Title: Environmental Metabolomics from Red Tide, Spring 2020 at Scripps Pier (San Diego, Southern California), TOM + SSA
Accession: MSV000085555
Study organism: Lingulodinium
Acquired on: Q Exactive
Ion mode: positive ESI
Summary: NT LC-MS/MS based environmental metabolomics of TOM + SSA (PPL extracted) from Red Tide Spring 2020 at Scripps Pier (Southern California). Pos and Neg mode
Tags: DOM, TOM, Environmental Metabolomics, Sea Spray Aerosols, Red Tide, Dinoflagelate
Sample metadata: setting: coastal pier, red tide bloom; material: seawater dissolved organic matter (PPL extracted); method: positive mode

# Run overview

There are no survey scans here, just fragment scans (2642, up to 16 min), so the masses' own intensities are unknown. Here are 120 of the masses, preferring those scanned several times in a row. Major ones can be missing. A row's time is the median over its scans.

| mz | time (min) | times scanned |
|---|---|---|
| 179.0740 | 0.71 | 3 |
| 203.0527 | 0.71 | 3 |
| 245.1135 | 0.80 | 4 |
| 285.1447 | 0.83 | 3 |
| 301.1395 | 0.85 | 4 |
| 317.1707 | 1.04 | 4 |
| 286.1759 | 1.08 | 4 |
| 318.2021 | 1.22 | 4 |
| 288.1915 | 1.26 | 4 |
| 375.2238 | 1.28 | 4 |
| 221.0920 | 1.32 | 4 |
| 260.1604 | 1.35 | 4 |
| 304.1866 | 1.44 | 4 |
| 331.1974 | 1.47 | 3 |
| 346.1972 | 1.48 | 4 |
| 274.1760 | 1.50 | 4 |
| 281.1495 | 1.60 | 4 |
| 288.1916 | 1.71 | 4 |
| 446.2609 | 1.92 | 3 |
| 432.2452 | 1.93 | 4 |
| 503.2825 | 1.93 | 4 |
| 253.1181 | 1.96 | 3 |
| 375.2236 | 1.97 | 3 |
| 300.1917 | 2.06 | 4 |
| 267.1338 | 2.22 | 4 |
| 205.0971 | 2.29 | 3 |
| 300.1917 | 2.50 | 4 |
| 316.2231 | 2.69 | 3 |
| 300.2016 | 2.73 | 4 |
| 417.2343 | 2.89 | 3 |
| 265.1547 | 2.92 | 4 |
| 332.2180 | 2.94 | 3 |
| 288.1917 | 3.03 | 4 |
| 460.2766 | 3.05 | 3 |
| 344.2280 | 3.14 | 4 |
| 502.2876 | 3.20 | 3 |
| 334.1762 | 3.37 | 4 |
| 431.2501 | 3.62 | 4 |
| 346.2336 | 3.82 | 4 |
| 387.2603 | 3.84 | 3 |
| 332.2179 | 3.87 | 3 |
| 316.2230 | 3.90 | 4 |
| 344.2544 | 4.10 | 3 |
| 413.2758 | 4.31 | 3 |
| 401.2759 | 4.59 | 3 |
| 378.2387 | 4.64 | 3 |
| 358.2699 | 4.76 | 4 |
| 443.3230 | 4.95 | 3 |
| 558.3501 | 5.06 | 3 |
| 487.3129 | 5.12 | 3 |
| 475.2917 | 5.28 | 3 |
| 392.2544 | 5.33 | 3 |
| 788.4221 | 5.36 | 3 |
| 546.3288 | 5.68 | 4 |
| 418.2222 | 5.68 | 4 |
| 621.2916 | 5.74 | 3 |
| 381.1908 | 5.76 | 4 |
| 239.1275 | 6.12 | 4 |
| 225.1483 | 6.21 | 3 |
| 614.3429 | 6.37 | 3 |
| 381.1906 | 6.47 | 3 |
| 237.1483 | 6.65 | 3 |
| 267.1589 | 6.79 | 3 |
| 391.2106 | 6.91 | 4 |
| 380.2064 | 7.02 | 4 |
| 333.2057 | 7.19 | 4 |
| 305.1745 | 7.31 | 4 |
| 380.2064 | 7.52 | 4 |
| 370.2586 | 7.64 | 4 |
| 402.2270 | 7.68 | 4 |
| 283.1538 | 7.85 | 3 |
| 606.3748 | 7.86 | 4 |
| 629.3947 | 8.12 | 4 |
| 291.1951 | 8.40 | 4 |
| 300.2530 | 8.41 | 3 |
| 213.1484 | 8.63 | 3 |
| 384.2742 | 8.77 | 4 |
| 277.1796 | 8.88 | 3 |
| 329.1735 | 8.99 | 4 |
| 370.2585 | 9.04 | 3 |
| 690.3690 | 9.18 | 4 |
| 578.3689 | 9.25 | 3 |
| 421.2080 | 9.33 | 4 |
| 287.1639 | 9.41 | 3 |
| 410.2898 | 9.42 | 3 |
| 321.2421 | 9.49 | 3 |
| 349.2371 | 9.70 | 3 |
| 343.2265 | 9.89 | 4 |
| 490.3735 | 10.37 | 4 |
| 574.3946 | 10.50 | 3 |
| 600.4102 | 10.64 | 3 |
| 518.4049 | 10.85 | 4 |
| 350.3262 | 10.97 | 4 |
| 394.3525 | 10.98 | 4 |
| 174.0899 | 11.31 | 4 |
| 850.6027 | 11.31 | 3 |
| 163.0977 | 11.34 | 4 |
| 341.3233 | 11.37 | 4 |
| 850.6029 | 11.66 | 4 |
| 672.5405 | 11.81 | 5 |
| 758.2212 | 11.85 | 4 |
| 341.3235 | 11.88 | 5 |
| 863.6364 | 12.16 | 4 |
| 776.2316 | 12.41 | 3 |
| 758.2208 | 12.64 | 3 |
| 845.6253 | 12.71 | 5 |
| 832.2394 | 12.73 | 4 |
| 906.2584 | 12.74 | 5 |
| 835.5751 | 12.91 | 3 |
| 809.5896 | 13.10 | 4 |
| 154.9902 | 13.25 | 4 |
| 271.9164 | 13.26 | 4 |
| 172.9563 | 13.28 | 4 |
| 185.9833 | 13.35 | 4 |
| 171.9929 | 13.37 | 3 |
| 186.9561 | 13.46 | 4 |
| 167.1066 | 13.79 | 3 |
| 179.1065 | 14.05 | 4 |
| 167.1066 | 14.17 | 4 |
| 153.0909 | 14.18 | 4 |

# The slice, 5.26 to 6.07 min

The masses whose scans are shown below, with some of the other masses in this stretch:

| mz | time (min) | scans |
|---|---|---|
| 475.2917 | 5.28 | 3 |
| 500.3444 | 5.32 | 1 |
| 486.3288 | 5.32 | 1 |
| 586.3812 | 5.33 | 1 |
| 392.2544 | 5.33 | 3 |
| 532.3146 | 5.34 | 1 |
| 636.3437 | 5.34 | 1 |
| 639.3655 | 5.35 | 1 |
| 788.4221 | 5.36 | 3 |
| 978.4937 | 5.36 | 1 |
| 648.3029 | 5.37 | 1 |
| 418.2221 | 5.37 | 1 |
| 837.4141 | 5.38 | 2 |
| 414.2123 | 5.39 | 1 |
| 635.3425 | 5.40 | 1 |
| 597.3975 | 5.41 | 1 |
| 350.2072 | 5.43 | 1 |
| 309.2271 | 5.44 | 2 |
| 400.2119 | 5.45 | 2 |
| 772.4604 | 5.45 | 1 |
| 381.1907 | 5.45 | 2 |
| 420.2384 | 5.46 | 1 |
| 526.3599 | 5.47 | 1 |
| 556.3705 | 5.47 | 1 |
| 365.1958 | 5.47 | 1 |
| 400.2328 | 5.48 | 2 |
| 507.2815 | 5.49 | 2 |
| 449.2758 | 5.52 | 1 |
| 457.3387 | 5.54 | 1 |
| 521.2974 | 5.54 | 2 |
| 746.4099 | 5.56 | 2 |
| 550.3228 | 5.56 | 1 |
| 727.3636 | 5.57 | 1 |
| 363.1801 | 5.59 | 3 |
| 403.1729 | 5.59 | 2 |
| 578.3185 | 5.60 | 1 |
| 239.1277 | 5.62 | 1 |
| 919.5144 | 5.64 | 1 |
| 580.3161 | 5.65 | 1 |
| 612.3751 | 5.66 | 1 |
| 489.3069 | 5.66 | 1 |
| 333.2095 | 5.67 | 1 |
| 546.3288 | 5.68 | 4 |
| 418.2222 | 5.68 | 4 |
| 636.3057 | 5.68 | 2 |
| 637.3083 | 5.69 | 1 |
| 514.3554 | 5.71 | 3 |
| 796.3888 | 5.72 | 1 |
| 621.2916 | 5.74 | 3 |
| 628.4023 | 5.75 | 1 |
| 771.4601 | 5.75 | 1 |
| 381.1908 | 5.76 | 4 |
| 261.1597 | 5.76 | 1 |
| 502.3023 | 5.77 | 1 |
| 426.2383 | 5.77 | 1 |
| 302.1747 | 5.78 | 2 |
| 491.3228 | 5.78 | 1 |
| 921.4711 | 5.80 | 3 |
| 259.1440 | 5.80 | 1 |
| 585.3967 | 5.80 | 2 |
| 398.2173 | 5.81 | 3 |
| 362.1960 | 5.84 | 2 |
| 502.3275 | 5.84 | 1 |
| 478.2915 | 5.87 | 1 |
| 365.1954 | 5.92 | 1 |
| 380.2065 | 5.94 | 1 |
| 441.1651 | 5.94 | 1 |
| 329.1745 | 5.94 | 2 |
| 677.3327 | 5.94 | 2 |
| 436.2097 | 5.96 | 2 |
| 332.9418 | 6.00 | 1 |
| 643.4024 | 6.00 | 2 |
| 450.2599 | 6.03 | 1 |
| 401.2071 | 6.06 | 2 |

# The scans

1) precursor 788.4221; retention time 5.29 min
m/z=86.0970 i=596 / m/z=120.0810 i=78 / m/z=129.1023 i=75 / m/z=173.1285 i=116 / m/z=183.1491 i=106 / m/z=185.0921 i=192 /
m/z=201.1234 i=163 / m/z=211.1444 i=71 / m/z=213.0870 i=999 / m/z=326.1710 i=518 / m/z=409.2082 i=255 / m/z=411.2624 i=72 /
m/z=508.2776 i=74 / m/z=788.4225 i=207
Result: Low-mass fragments fit 173.1285 C8H17N2O2+, 129.1023 C6H13N2O+, 86.0970 C5H12N+. No confident formula. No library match.

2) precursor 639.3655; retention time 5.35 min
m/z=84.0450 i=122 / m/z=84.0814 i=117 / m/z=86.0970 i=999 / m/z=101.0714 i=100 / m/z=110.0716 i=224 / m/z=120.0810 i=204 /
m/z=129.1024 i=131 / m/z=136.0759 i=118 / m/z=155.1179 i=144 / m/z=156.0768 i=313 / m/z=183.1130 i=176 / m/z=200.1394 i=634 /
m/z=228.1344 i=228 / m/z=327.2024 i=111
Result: Low-mass fragments fit 156.0768 C6H10N3O2+, 155.1179 C8H15N2O+, 136.0759 C8H10NO+, 129.1024 C6H13N2O+, 110.0716 C5H8N3+, 101.0714 C4H9N2O+. No confident formula. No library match.

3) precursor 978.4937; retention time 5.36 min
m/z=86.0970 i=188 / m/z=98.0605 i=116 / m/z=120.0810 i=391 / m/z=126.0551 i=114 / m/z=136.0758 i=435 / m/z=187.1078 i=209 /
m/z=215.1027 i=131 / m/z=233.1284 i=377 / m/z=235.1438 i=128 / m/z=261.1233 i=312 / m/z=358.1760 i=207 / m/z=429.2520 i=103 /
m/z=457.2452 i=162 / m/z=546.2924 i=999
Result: Low-mass fragments fit 136.0758 C8H10NO+, 126.0551 C6H8NO2+, 98.0605 C5H8NO+. No confident formula. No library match.

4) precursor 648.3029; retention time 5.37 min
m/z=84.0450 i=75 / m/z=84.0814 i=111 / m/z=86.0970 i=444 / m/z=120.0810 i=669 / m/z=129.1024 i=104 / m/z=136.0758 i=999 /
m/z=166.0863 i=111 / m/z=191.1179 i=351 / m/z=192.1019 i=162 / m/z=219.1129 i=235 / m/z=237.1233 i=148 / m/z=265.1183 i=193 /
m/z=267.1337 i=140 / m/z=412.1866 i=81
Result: Low-mass fragments fit 166.0863 C9H12NO2+, 136.0758 C8H10NO+, 129.1024 C6H13N2O+. No confident formula. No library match.

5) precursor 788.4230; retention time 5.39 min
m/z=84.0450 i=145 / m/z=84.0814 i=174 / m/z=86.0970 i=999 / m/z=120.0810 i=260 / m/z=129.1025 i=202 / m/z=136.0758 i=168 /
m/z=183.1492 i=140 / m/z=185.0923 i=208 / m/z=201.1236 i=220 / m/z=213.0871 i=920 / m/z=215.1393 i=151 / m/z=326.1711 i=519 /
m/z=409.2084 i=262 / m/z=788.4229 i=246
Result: Low-mass fragments fit 136.0758 C8H10NO+, 129.1025 C6H13N2O+. No confident formula. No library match.

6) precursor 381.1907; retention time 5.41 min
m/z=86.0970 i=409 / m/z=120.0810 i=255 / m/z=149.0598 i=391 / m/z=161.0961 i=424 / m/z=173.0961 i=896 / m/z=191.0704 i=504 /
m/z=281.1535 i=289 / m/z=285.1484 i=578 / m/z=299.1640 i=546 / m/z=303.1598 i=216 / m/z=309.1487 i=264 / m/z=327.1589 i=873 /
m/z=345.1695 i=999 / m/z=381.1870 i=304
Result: Mass differences fit 2 H2O to 345.1695, 3 H2O to 327.1589. Low-mass fragments fit 86.0970 C5H12N+. No confident formula. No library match.

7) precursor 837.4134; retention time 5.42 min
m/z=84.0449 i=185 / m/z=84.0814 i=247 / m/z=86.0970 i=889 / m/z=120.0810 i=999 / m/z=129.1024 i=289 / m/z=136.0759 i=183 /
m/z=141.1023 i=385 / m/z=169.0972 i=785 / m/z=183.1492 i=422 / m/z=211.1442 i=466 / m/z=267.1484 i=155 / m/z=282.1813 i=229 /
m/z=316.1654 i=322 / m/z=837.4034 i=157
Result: Likely formula C41H56N8O11 ([M+H]+, ion C41H57N8O11+). (p = 0.92).
Assigned peaks:
  316.1654 C17H22N3O3+
  282.1813 C14H24N3O3+
  211.1442 C11H19N2O2+
  183.1492 C10H19N2O+
  169.0972 C8H13N2O2+
  141.1023 C7H13N2O+
  136.0759 C8H10NO+
  129.1024 C6H13N2O+
  86.0970 C5H12N+
  84.0814 C5H10N+
  84.0449 C4H6NO+

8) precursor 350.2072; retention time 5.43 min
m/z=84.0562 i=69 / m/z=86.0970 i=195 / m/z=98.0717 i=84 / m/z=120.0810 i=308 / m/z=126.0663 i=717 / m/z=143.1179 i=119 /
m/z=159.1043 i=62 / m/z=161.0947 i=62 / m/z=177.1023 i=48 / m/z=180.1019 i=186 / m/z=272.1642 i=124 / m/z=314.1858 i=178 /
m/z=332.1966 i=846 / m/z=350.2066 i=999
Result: Ion formula probably C18H28N3O4+. (p = 0.65).
Assigned peaks:
  350.2066 C18H28N3O4+ precursor
  332.1966 C18H26N3O3+
  314.1858 C18H24N3O2+
  272.1642 C17H22NO2+
  180.1019 C10H14NO2+
  177.1023 C10H13N2O+
  143.1179 C7H15N2O+
  126.0663 C5H8N3O+
  98.0717 C4H8N3+
  86.0970 C5H12N+
  84.0562 C3H6N3+

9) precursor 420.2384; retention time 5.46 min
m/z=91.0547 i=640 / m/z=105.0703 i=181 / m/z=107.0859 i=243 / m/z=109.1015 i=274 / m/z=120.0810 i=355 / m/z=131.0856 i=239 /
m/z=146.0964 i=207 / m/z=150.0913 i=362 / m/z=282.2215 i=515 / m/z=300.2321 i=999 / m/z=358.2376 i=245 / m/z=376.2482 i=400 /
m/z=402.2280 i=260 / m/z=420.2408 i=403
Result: Likely formula C23H33NO6 ([M+H]+, ion C23H34NO6+). (p = 0.88).
Assigned peaks:
  420.2408 C23H34NO6+ precursor
  402.2280 C23H32NO5+
  376.2482 C22H34NO4+
  358.2376 C22H32NO3+
  300.2321 C20H30NO+
  282.2215 C20H28N+
  150.0913 C9H12NO+
  146.0964 C10H12N+
  131.0856 C10H11+
  109.1015 C8H13+
  107.0859 C8H11+
  105.0703 C8H9+
  91.0547 C7H7+

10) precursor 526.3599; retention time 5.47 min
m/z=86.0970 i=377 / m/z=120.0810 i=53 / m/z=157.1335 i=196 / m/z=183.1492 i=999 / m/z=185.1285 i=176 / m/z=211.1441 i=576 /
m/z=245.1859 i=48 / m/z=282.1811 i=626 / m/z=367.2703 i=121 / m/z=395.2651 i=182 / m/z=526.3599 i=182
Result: Likely formula C26H47N5O6 ([M+H]+, ion C26H48N5O6+). (p = 0.96).
Assigned peaks:
  526.3599 C26H48N5O6+ precursor
  395.2651 C20H35N4O4+
  367.2703 C19H35N4O3+
  282.1811 C14H24N3O3+
  245.1859 C12H25N2O3+
  211.1441 C11H19N2O2+
  185.1285 C9H17N2O2+
  183.1492 C10H19N2O+
  157.1335 C8H17N2O+
  86.0970 C5H12N+

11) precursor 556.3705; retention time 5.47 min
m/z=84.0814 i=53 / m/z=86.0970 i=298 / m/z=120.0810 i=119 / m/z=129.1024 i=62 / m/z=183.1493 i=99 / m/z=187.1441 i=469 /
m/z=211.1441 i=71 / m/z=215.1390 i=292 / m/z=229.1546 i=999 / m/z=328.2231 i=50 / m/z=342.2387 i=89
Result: Likely formula C27H49N5O7 ([M+H]+, ion C27H50N5O7+). (p = 0.96). Class: Polypeptides.
Assigned peaks:
  342.2387 C17H32N3O4+
  328.2231 C16H30N3O4+
  229.1546 C11H21N2O3+
  215.1390 C10H19N2O3+
  211.1441 C11H19N2O2+
  187.1441 C9H19N2O2+
  183.1493 C10H19N2O+
  129.1024 C6H13N2O+
  86.0970 C5H12N+
  84.0814 C5H10N+

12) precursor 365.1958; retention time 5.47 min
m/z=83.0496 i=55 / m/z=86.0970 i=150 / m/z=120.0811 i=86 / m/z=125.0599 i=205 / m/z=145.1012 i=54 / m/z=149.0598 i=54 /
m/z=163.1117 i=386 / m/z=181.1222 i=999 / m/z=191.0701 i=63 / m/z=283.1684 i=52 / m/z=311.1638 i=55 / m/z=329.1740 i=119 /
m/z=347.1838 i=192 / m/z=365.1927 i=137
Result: Best formula C20H28O6 as [M+H]+; not identified further.
Assigned peaks:
  365.1927 C20H29O6+ precursor
  329.1740 C20H25O4+
  311.1638 C20H23O3+
  191.0701 C11H11O3+
  181.1222 C11H17O2+
  163.1117 C11H15O+
  149.0598 C9H9O2+
  145.1012 C11H13+
  125.0599 C7H9O2+
  83.0496 C5H7O+

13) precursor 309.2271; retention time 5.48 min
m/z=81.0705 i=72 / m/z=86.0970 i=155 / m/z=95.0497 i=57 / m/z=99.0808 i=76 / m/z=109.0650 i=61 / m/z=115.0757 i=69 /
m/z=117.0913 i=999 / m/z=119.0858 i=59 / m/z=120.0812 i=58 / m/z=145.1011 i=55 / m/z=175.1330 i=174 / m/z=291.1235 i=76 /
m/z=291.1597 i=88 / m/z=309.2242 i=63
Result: Low-mass fragments fit 117.0913 C6H13O2+, 109.0650 C7H9O+, 99.0808 C6H11O+, 95.0497 C6H7O+. No confident formula. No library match.

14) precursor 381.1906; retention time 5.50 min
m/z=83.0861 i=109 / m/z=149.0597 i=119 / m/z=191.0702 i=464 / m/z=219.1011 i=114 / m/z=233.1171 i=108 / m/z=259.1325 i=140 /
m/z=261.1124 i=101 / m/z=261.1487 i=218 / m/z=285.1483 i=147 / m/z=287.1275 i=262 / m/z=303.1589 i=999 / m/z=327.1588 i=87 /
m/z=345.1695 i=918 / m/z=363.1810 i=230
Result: Likely formula C20H28O7 ([M+H]+, ion C20H29O7+). (p = 0.98).
Assigned peaks:
  363.1810 C20H27O6+
  345.1695 C20H25O5+
  327.1588 C20H23O4+
  303.1589 C18H23O4+
  287.1275 C17H19O4+
  285.1483 C18H21O3+
  261.1487 C16H21O3+
  261.1124 C15H17O4+
  259.1325 C16H19O3+
  233.1171 C14H17O3+
  219.1011 C13H15O3+
  191.0702 C11H11O3+
  149.0597 C9H9O2+
  83.0861 C6H11+

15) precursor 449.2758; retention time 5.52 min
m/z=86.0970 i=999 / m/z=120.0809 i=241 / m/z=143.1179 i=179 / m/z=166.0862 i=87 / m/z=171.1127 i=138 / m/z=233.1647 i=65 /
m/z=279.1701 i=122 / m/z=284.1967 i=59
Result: Likely formula C23H36N4O5 ([M+H]+, ion C23H37N4O5+). (p = 1.00). Class: Polypeptides.
Assigned peaks:
  284.1967 C14H26N3O3+
  279.1701 C15H23N2O3+
  233.1647 C14H21N2O+
  171.1127 C8H15N2O2+
  166.0862 C9H12NO2+
  143.1179 C7H15N2O+
  86.0970 C5H12N+

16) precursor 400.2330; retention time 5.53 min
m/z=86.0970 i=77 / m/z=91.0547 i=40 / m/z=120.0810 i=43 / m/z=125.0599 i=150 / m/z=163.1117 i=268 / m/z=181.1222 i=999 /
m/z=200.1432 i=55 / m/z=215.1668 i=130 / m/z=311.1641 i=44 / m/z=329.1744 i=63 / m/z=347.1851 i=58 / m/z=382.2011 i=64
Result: Likely formula C20H30O7 ([M+NH4]+, ion C20H34NO7+). This scan alone may not settle the call. (p = 0.74).
Assigned peaks:
  347.1851 C20H27O5+
  329.1744 C20H25O4+
  311.1641 C20H23O3+
  215.1668 C15H21N+•
  200.1432 C14H18N+
  181.1222 C11H17O2+
  163.1117 C11H15O+
  125.0599 C7H9O2+
  91.0547 C7H7+

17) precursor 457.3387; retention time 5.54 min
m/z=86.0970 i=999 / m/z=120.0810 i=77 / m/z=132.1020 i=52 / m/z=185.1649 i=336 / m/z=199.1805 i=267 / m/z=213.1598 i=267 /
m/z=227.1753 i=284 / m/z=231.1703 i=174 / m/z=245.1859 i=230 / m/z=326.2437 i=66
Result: Likely formula C23H44N4O5 ([M+H]+, ion C23H45N4O5+). (p = 0.97).
Assigned peaks:
  326.2437 C17H32N3O3+
  245.1859 C12H25N2O3+
  231.1703 C11H23N2O3+
  227.1753 C12H23N2O2+
  213.1598 C11H21N2O2+
  199.1805 C11H23N2O+
  185.1649 C10H21N2O+
  132.1020 C6H14NO2+
  86.0970 C5H12N+

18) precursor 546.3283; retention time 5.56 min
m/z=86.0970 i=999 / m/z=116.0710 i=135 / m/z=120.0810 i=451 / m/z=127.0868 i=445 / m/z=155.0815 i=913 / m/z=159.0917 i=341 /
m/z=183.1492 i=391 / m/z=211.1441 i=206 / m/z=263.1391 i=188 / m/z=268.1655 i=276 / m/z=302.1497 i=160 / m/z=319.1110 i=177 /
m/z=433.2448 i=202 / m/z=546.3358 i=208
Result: Low-mass fragments fit 159.0917 C10H11N2+, 155.0815 C7H11N2O2+, 127.0868 C6H11N2O+, 116.0710 C5H10NO2+. No confident formula. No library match.

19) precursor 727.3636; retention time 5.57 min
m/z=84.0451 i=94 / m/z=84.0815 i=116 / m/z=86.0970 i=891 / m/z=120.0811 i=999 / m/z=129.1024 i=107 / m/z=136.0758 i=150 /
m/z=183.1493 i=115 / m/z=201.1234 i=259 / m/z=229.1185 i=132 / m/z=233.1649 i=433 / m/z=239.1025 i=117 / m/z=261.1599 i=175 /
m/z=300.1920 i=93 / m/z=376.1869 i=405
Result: Ion formula probably C36H51N6O10+. This scan alone may not settle the call. (p = 0.76).
Assigned peaks:
  376.1869 C19H26N3O5+
  300.1920 C14H26N3O4+
  261.1599 C15H21N2O2+
  239.1025 C11H15N2O4+
  233.1649 C14H21N2O+
  229.1185 C10H17N2O4+
  201.1234 C9H17N2O3+
  183.1493 C10H19N2O+
  136.0758 C8H10NO+
  129.1024 C6H13N2O+
  86.0970 C5H12N+
  84.0815 C5H10N+
  84.0451 C4H6NO+

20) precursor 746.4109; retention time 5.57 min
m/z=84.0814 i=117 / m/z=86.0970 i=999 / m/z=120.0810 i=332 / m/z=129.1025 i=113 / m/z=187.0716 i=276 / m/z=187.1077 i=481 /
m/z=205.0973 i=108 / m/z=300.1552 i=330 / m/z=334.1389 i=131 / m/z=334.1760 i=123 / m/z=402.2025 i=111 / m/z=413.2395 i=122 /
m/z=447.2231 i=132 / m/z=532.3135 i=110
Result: Low-mass fragments fit 129.1025 C6H13N2O+. No confident formula. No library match.

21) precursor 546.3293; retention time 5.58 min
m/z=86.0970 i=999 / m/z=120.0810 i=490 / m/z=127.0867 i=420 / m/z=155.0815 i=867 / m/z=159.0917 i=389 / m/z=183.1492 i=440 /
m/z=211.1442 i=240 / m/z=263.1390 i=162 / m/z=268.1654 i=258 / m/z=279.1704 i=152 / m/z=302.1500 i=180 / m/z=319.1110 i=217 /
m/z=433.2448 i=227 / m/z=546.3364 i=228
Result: Likely formula C28H43N5O6 ([M+H]+, ion C28H44N5O6+). This scan alone may not settle the call. (p = 0.77).
Assigned peaks:
  433.2448 C22H33N4O5+
  302.1500 C16H20N3O3+
  279.1704 C15H23N2O3+
  268.1654 C13H22N3O3+
  263.1390 C14H19N2O3+
  211.1442 C11H19N2O2+
  183.1492 C10H19N2O+
  159.0917 C10H11N2+
  155.0815 C7H11N2O2+
  127.0867 C6H11N2O+
  86.0970 C5H12N+

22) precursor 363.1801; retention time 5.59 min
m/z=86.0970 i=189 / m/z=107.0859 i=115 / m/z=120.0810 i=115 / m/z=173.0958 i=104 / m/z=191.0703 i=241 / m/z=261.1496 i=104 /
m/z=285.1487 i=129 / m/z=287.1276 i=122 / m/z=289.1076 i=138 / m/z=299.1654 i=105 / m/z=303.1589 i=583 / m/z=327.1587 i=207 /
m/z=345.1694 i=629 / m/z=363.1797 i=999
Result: Mass differences fit H2O to 345.1694, 2 H2O to 327.1587, C2H4O2 to 303.1589, CH2O2 + H2O to 299.1654. Low-mass fragments fit 173.0958 C12H13O+, 107.0859 C8H11+. No confident formula. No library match.

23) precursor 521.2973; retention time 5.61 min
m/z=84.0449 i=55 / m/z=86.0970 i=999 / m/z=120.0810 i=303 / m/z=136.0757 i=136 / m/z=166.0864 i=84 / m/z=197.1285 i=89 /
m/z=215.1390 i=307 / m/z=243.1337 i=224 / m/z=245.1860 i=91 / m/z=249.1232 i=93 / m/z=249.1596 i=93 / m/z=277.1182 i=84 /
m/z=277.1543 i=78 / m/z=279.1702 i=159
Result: Composition C26H41N4O7+; not identified further. (p = 0.93).
Assigned peaks:
  279.1702 C15H23N2O3+
  277.1543 C15H21N2O3+
  277.1182 C14H17N2O4+
  249.1596 C14H21N2O2+
  249.1232 C13H17N2O3+
  245.1860 C12H25N2O3+
  243.1337 C11H19N2O4+
  215.1390 C10H19N2O3+
  197.1285 C10H17N2O2+
  166.0864 C9H12NO2+
  136.0757 C8H10NO+
  86.0970 C5H12N+
  84.0449 C4H6NO+

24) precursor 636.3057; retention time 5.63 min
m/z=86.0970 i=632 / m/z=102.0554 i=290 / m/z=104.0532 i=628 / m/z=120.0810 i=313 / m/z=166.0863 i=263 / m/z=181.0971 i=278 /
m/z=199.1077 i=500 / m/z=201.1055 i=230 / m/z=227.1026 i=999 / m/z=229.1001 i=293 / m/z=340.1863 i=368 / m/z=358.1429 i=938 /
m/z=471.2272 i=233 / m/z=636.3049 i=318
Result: Likely formula C30H45N5O8S ([M+H]+, ion C30H46N5O8S+). (p = 0.99). Class: Polypeptides.
Assigned peaks:
  636.3049 C30H46N5O8S+ precursor
  358.1429 C15H24N3O5S+
  340.1863 C16H26N3O5+
  229.1001 C10H17N2O2S+
  227.1026 C10H15N2O4+
  201.1055 C9H17N2OS+
  199.1077 C9H15N2O3+
  181.0971 C9H13N2O2+
  166.0863 C9H12NO2+
  104.0532 C4H10NS+
  102.0554 C4H8NO2+
  86.0970 C5H12N+
Possible structures for C30H45N5O8S [M+H]+ (probability):
  CCC(C)C(NC(=O)C(CCC(=O)O)NC(=O)C1CCCN1C(=O)C(N)CCSC)C(=O)NC(Cc1ccccc1)C(=O)O (in silico), p=0.10
  something else, p=0.90

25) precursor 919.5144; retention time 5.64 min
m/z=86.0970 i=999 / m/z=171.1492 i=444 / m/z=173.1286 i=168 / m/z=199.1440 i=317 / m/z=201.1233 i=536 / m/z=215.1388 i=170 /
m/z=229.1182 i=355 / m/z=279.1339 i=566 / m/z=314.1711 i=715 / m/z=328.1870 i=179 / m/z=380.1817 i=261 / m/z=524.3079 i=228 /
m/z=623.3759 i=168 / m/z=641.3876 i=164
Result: Likely formula C44H70N8O13 ([M+H]+, ion C44H71N8O13+). (p = 0.94).
Assigned peaks:
  380.1817 C18H26N3O6+
  328.1870 C15H26N3O5+
  314.1711 C14H24N3O5+
  279.1339 C14H19N2O4+
  229.1182 C10H17N2O4+
  215.1388 C10H19N2O3+
  201.1233 C9H17N2O3+
  199.1440 C10H19N2O2+
  173.1286 C8H17N2O2+
  171.1492 C9H19N2O+
  86.0970 C5H12N+

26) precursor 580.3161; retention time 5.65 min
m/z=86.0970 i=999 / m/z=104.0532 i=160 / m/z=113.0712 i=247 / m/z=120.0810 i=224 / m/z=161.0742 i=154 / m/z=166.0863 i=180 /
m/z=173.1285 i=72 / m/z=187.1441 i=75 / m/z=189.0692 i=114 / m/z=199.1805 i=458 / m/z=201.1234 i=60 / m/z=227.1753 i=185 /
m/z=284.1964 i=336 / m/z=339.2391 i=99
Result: Likely formula C28H45N5O6S ([M+H]+, ion C28H46N5O6S+). (p = 1.00).
Assigned peaks:
  339.2391 C17H31N4O3+
  284.1964 C14H26N3O3+
  227.1753 C12H23N2O2+
  201.1234 C9H17N2O3+
  199.1805 C11H23N2O+
  187.1441 C9H19N2O2+
  173.1285 C8H17N2O2+
  166.0863 C9H12NO2+
  161.0742 C6H13N2OS+
  113.0712 C5H9N2O+
  104.0532 C4H10NS+
  86.0970 C5H12N+

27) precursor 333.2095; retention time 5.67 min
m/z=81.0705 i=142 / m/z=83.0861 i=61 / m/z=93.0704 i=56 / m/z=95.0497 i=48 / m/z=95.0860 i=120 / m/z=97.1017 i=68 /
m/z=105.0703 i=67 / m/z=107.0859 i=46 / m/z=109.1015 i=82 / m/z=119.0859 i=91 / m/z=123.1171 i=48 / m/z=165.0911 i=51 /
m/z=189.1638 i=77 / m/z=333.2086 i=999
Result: Low-mass fragments fit 123.1171 C9H15+, 119.0859 C9H11+, 109.1015 C8H13+, 107.0859 C8H11+, 105.0703 C8H9+, 97.1017 C7H13+, 95.0860 C7H11+, 95.0497 C6H7O+, 93.0704 C7H9+. No confident formula. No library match.

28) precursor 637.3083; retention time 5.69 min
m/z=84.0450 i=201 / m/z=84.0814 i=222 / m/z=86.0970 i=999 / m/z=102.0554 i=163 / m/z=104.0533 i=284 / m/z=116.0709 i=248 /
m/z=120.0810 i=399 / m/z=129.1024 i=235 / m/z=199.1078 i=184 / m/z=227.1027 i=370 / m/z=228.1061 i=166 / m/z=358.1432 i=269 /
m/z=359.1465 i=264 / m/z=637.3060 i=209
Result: Likely formula C30H45N5O8S ([M+H]+, ion C30H46N5O8S+). (p = 0.88) Class: Polypeptides. What was isolated is the M+1 isotope of that ion.

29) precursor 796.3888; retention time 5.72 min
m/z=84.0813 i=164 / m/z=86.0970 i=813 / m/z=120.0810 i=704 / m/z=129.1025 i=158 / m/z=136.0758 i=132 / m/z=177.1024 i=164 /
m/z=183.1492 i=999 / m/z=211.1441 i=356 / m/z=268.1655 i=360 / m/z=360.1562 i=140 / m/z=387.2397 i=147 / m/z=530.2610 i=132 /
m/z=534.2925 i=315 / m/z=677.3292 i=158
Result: Likely formula C39H53N7O11 ([M+H]+, ion C39H54N7O11+). (p = 0.99).
Assigned peaks:
  677.3292 C35H45N6O8+
  387.2397 C21H31N4O3+
  268.1655 C13H22N3O3+
  211.1441 C11H19N2O2+
  183.1492 C10H19N2O+
  177.1024 C10H13N2O+
  136.0758 C8H10NO+
  129.1025 C6H13N2O+
  86.0970 C5H12N+
  84.0813 C5H10N+

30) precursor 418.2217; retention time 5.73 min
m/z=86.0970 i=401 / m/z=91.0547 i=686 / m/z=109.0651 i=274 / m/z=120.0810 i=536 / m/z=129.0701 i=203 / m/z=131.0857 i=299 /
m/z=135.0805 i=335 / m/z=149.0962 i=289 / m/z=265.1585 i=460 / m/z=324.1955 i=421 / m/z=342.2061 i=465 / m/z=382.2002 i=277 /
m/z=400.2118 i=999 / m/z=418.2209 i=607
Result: Composition C23H32NO6+; not identified further. (p = 1.00).
Assigned peaks:
  418.2209 C23H32NO6+ precursor
  400.2118 C23H30NO5+
  342.2061 C21H28NO3+
  324.1955 C21H26NO2+
  265.1585 C19H21O+
  149.0962 C10H13O+
  135.0805 C9H11O+
  131.0857 C10H11+
  129.0701 C10H9+
  109.0651 C7H9O+
  91.0547 C7H7+
  86.0970 C5H12N+

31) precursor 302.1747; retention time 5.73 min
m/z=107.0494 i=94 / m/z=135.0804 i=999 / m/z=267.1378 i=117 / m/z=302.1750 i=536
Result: Composition C18H24NO3+; not identified further. (p = 1.00). Class: Benzene and substituted derivatives.
Assigned peaks:
  302.1750 C18H24NO3+ precursor
  267.1378 C18H19O2+
  135.0804 C9H11O+
  107.0494 C7H7O+

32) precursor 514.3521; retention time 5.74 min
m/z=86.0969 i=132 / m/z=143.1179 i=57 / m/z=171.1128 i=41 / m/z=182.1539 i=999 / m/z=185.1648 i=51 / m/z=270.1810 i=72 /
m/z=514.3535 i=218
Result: Low-mass fragments fit 143.1179 C7H15N2O+, 86.0969 C5H12N+. No confident formula. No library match.

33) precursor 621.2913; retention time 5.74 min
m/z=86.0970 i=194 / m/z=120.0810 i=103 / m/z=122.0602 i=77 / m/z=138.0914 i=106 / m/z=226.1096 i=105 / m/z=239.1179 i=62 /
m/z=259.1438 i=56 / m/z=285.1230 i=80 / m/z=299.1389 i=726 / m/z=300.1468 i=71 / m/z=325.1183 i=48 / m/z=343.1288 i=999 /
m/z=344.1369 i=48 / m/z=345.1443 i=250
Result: Likely formula C33H40N4O8 ([M+H]+, ion C33H41N4O8+). (p = 0.97).
Assigned peaks:
  345.1443 C18H21N2O5+
  343.1288 C18H19N2O5+
  325.1183 C18H17N2O4+
  299.1389 C17H19N2O3+
  285.1230 C16H17N2O3+
  259.1438 C15H19N2O2+
  239.1179 C15H15N2O+
  226.1096 C14H14N2O+•
  138.0914 C8H12NO+
  122.0602 C7H8NO+
  86.0970 C5H12N+
Possible structures for C33H40N4O8 [M+H]+ (probability):
  C=CC1=C(C)C(=O)NC1(O)Cc1[nH]c(Cc2[nH]c3c(c2C)C(=O)CC3=C2NC(C(=O)O)C(C)C2CCC(=O)O)c(CC)c1CO, p=0.16
  C=CC1=C(C)C(=O)NC1(O)Cc1[nH]c(Cc2[nH]c3c(c2C)C(=O)CC3=C2NC(CC(=O)O)C(C)C2CC(=O)O)c(CC)c1CO, p=0.04
  something else, p=0.80

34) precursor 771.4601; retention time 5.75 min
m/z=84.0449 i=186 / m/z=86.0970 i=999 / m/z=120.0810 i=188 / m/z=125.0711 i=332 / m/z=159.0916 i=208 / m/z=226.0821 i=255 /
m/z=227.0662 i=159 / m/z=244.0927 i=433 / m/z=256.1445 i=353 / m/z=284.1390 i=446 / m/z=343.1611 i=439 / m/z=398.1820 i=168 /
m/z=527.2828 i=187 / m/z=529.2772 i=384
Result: Low-mass fragments fit 159.0916 C10H11N2+, 125.0711 C6H9N2O+, 86.0970 C5H12N+, 84.0449 C4H6NO+. No confident formula. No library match.

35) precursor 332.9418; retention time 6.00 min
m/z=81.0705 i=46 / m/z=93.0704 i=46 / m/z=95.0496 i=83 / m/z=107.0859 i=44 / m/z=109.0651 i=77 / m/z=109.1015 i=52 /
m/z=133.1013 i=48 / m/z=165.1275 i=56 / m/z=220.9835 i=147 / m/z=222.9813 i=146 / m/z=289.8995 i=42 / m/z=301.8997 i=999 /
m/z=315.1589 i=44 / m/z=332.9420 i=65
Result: Mass differences fit CH5N to 301.8997. Low-mass fragments fit 109.1015 C8H13+, 109.0651 C7H9O+, 95.0496 C6H7O+. No confident formula. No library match.

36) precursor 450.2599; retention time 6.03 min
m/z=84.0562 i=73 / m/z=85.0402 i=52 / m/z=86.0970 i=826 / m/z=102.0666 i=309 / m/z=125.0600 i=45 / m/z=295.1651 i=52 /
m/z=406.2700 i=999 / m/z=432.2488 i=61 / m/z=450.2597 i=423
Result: Likely formula C23H35N3O6 ([M+H]+, ion C23H36N3O6+). (p = 0.85).
Assigned peaks:
  450.2597 C23H36N3O6+ precursor
  432.2488 C23H34N3O5+
  406.2700 C22H36N3O4+
  295.1651 C15H23N2O4+
  125.0600 C7H9O2+
  102.0666 C3H8N3O+
  86.0970 C5H12N+
  85.0402 C3H5N2O+
  84.0562 C3H6N3+

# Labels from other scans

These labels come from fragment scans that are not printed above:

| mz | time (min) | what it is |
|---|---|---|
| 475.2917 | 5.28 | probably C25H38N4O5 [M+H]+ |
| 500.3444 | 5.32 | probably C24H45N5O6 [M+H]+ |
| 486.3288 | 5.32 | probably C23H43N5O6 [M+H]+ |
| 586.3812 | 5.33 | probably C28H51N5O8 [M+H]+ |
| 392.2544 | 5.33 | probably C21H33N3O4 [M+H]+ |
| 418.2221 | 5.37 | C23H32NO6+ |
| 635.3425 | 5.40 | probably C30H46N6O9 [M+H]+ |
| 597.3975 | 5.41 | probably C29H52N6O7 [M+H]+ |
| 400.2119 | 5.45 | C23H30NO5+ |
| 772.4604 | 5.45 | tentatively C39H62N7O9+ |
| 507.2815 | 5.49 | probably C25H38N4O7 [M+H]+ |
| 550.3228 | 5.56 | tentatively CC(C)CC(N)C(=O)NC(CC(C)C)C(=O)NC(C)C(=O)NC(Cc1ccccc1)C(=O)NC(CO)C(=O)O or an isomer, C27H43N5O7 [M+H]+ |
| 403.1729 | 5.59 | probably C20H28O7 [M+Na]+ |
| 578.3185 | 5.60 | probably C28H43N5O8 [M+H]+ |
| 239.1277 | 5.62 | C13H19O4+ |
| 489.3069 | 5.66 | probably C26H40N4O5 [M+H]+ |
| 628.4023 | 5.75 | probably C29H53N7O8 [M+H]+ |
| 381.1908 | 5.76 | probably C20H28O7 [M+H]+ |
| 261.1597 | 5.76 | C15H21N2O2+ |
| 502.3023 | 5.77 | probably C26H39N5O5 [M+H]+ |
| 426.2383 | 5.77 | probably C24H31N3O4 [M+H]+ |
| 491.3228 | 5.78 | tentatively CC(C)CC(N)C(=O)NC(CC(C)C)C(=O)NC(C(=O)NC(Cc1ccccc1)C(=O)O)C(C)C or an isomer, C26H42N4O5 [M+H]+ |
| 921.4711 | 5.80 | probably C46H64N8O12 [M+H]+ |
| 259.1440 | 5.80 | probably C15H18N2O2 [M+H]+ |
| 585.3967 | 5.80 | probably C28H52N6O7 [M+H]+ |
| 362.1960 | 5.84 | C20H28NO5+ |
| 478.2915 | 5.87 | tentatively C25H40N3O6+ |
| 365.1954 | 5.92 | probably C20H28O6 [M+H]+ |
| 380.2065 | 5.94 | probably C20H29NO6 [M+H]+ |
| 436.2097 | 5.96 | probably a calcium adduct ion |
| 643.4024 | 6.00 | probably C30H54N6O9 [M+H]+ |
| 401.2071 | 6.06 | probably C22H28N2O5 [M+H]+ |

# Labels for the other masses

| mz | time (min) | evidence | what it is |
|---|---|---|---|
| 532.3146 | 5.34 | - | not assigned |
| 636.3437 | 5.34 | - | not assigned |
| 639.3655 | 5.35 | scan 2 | not assigned |
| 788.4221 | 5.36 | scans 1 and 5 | not assigned |
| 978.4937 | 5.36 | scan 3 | not assigned |
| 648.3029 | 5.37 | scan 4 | not assigned |
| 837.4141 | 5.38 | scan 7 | probably C41H56N8O11 [M+H]+ |
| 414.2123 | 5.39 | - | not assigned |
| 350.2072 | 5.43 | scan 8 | tentatively C18H28N3O4+ |
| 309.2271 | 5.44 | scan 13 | not assigned |
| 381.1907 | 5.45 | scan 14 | probably C20H28O7 [M+H]+ |
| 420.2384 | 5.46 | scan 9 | probably C23H33NO6 [M+H]+ |
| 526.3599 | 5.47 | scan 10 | probably C26H47N5O6 [M+H]+ |
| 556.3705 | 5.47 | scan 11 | probably C27H49N5O7 [M+H]+ |
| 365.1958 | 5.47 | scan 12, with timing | probably [M+H-H2O]+ of the molecule that gives 400.2328 (C20H30O7) |
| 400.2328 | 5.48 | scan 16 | probably C20H30O7 [M+NH4]+ |
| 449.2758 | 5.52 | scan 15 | probably C23H36N4O5 [M+H]+ |
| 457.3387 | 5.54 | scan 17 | probably C23H44N4O5 [M+H]+ |
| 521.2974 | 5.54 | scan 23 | C26H41N4O7+ |
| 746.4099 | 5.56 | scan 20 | not assigned |
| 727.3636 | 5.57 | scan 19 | tentatively C36H51N6O10+ |
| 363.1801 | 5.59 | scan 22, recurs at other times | not assigned (perhaps background, or a peak's tail) |
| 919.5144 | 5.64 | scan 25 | probably C44H70N8O13 [M+H]+ |
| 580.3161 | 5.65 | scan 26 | probably C28H45N5O6S [M+H]+ |
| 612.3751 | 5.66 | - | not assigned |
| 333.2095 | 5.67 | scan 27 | not assigned |
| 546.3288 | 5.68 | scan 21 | probably C28H43N5O6 [M+H]+ |
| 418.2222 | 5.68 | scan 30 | C23H32NO6+ |
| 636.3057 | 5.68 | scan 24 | probably C30H45N5O8S [M+H]+ |
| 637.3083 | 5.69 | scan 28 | perhaps an isotope peak of C30H46N5O8S+ |
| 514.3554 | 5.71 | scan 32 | not assigned |
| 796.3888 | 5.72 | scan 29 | probably C39H53N7O11 [M+H]+ |
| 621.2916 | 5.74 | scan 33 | probably C33H40N4O8 [M+H]+ |
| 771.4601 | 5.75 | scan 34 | not assigned |
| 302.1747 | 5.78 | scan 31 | C18H24NO3+ |
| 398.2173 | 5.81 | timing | probably [M+NH4]+ of the molecule that gives 381.1908 (C20H28O7) |
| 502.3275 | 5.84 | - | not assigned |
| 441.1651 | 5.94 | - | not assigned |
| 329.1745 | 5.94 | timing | probably [M+H-2H2O]+ of the molecule that gives 365.1954 (C20H28O6) |
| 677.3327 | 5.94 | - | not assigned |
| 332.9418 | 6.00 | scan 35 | not assigned |
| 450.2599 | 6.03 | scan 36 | probably C23H35N3O6 [M+H]+ |

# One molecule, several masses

- At 5.48 min, 2 masses probably come from one molecule, C20H30O7: 400.2328 [M+NH4]+ and 365.1958 [M+H-H2O]+.
- At 5.76 min, 2 masses probably come from one molecule, C20H28O7: 381.1908 [M+H]+ and 398.2173 [M+NH4]+.
- At 5.92 min, 2 masses probably come from one molecule, C20H28O6: 365.1954 [M+H]+ and 329.1745 [M+H-2H2O]+.